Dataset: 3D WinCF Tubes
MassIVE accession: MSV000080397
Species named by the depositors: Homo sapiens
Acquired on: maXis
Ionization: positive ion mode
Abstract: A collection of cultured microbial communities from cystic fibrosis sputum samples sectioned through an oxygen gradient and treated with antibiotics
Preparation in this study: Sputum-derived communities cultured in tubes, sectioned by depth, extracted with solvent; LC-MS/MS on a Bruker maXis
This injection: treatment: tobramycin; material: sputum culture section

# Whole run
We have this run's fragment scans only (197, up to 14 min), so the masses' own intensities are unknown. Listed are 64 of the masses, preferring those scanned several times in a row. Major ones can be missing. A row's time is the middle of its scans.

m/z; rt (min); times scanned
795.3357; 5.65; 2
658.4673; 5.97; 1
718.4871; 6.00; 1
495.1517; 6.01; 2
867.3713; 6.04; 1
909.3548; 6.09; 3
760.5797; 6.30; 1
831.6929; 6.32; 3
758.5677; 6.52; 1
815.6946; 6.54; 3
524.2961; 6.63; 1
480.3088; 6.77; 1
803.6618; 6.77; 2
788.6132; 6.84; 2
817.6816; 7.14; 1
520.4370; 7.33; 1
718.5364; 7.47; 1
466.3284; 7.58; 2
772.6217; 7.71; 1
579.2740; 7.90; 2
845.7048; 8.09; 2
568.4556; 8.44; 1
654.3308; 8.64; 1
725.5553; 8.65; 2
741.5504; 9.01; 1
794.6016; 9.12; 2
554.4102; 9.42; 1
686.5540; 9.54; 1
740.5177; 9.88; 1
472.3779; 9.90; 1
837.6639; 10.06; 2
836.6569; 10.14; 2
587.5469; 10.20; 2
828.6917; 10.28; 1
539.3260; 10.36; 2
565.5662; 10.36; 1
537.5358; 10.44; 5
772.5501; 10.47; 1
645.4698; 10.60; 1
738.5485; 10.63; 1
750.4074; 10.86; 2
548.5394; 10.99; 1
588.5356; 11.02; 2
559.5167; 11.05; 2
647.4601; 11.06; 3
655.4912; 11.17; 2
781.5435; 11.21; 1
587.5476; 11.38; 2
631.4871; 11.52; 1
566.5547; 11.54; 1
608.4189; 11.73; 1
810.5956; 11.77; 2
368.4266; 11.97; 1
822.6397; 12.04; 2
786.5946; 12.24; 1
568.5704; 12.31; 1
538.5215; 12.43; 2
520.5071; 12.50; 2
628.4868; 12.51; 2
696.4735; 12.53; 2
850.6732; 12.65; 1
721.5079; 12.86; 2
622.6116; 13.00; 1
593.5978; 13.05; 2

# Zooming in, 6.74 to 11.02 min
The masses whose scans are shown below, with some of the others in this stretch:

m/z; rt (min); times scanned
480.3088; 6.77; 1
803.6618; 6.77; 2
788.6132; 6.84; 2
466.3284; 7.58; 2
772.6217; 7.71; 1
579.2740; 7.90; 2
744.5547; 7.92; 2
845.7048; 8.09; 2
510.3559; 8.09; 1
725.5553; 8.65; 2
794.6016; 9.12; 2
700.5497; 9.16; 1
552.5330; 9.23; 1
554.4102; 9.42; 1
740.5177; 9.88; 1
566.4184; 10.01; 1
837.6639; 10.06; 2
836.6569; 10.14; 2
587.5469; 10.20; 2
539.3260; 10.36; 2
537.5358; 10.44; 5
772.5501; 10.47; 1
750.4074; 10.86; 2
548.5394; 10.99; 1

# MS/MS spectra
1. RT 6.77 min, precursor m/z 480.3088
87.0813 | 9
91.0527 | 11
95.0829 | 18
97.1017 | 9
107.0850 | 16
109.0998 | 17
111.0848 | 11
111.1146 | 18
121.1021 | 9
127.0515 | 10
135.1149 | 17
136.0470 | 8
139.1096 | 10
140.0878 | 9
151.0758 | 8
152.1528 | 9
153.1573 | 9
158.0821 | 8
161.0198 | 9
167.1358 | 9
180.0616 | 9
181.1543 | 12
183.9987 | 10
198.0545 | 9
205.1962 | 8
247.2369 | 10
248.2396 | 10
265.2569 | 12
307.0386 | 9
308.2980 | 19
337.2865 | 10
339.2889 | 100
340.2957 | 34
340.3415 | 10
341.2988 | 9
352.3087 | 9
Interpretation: [M+H]+ of LPE 18:1, C23H46NO7P (rule-based lipid annotation).
Fragment ions:
- 87.0813: C5H11O+
- 91.0527: C7H7+
- 97.1017: C7H13+
- 107.0850: C8H11+
- 109.0998: C8H13+
- 121.1021: C9H13+
- 127.0515: C3H12O3P+
- 151.0758: C9H11O2+
- 161.0198: C2H10O6P+
- 183.9987: C3H7NO6P+
- 205.1962: C15H25+
- 337.2865: C18H42O3P+
- 339.2889: C21H39O3+

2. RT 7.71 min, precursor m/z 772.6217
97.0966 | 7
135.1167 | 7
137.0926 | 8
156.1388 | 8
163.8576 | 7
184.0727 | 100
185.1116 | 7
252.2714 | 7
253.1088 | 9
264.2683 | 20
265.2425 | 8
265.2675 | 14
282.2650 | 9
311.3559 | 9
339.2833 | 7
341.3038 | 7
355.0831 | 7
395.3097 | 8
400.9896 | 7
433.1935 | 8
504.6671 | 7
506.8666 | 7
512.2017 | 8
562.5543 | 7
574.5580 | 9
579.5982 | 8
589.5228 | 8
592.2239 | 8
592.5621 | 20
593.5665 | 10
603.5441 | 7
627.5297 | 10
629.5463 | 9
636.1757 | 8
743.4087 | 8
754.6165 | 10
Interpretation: Level 3: PC O-36:2 | C44H86NO7P | [M+H]+.
Fragment ions:
- 135.1167: C10H15+
- 156.1388: C9H18NO+
- 264.2683: C18H34N+
- 341.3038: C21H41O3+
- 562.5543: C37H72NO2+
- 592.5621: C38H74NO3+
- 629.5463: C41H73O4+

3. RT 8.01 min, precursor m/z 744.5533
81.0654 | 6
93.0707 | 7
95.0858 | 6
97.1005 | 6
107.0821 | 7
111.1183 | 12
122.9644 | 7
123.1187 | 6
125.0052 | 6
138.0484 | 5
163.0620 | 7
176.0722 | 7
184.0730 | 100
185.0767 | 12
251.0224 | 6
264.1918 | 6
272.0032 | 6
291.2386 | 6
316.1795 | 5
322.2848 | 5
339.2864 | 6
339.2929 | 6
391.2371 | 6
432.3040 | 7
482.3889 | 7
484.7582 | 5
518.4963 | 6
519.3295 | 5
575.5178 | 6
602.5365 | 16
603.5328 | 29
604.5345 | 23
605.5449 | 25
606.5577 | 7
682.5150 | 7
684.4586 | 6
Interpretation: Composition C41H79NO8P+; not identified further. Estimated probability 0.94. Class: Glycerophospholipids.
Fragment ions:
- 93.0707: C7H9+
- 95.0858: C7H11+
- 97.1005: C7H13+
- 339.2864: C21H39O3+
- 391.2371: C23H36O3P+
- 603.5328: C39H71O4+
- 682.5150: C39H73NO6P+

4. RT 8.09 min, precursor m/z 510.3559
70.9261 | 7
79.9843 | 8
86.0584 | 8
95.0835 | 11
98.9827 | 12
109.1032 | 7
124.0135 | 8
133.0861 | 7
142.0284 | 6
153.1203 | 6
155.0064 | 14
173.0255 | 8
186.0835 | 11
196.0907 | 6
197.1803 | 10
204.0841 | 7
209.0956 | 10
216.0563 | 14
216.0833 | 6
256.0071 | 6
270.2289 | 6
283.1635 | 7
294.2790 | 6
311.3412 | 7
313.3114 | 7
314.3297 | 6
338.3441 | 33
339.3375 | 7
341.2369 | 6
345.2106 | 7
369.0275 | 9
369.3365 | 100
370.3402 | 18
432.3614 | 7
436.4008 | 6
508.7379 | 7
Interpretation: Fragments are those of a lysophosphatidylethanolamine. Mass fits LPE 20:0, C25H52NO7P, as [M+H]+.
Fragment ions:
- 86.0584: C4H8NO+
- 98.9827: H4O4P+
- 209.0956: C15H13O+
- 283.1635: C12H28O5P+
- 294.2790: C19H36NO+
- 313.3114: C20H41O2+
- 369.3365: C23H45O3+
- 432.3614: C24H51NO3P+

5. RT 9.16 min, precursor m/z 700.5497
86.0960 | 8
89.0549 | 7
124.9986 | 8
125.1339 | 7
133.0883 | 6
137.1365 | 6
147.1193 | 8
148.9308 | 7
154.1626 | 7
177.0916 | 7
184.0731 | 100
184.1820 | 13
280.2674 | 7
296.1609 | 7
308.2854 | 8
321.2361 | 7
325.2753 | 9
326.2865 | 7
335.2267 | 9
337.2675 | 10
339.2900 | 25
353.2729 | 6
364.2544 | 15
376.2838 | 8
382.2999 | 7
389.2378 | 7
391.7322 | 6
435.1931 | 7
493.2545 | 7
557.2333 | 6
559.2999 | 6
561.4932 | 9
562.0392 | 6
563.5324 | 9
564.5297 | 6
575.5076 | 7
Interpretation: Level 4: C37H71F2N7OS | [M+H]+.
Fragment ions:
- 86.0960: C5H12N+
- 124.9986: C2H3F2N2S+
- 147.1193: C8H19S+
- 308.2854: C16H36F2N3+

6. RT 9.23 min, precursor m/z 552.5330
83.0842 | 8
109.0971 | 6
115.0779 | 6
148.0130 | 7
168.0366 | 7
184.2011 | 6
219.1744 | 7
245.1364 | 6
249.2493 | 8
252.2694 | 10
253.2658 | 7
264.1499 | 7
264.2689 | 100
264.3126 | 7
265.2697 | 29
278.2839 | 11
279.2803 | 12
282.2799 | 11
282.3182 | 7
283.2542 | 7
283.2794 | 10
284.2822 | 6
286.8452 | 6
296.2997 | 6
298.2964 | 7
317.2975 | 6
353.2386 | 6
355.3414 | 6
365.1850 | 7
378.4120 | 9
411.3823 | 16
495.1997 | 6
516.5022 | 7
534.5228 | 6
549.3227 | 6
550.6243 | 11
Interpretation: Level 3: Cer 18:1;O2/17:0 | C35H69NO3 | [M+H]+. Double-bond positions are not determined.
Fragment ions:
- 83.0842: C6H11+
- 219.1744: C15H23O+
- 252.2694: C17H34N+
- 264.2689: C18H34N+
- 278.2839: C19H36N+
- 282.2799: C18H36NO+
- 411.3823: C26H51O3+
- 534.5228: C35H68NO2+

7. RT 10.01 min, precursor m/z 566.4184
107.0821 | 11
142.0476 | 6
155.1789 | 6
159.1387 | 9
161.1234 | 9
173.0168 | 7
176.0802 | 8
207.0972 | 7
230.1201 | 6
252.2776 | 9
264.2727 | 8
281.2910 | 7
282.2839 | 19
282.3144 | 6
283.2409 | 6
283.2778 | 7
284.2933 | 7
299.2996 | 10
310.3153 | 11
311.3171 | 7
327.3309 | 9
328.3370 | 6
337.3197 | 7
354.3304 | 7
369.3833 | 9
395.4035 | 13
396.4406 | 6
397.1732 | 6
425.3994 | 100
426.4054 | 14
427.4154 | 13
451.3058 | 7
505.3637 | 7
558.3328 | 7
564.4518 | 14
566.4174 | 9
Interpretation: Level 3: LPE 24:0 | C29H60NO7P | [M+H]+.
Fragment ions:
- 155.1789: C11H23+
- 159.1387: C9H19O2+
- 282.3144: C19H40N+
- 283.2409: C21H31+
- 284.2933: C18H38NO+
- 425.3994: C27H53O3+
- 427.4154: C27H55O3+
- 505.3637: C27H54O6P+
- 566.4174: C29H61NO7P+ precursor

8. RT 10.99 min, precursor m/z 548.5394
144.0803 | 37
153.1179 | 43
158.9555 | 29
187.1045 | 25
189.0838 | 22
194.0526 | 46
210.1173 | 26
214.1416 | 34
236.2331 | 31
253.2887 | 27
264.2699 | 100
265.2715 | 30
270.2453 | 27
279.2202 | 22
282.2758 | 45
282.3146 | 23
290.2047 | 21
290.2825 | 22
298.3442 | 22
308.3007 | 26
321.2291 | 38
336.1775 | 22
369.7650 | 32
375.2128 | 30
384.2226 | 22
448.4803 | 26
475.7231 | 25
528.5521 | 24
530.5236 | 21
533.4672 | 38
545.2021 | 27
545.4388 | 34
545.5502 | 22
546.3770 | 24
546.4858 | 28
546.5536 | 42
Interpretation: Cer 18:1;O2/18:0, C36H71NO3, [M+H-H2O]+; ceramide by its class-specific fragments.
Fragment ions:
- 253.2887: C18H37+
- 264.2699: C18H34N+
- 282.2758: C18H36NO+
- 282.3146: C19H40N+
- 290.2825: C20H36N+
- 298.3442: C20H44N+
- 530.5236: C36H68NO+

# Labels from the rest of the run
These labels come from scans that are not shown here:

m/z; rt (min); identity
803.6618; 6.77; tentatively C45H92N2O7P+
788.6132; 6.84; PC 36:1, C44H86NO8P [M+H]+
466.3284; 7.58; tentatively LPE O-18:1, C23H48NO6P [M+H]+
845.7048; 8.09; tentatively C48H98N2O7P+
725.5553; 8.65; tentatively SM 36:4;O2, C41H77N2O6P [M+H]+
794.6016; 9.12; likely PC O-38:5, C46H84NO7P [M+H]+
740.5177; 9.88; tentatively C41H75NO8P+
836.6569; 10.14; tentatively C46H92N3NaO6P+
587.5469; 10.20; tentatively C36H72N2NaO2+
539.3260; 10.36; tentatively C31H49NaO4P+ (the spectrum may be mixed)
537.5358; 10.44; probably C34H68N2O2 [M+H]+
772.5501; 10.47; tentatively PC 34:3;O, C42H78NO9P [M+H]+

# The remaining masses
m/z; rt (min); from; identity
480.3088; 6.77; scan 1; LPE 18:1, C23H46NO7P [M+H]+
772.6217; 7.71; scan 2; PC O-36:2, C44H86NO7P [M+H]+
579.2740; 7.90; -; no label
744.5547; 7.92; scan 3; C41H79NO8P+
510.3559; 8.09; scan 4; LPE 20:0, C25H52NO7P [M+H]+
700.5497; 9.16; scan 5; probably C37H71F2N7OS [M+H]+
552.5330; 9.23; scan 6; Cer 18:1;O2/17:0, C35H69NO3 [M+H]+
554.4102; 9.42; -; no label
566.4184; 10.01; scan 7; LPE 24:0, C29H60NO7P [M+H]+
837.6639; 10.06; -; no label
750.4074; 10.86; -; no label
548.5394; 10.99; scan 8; Cer 18:1;O2/18:0, C36H71NO3 [M+H-H2O]+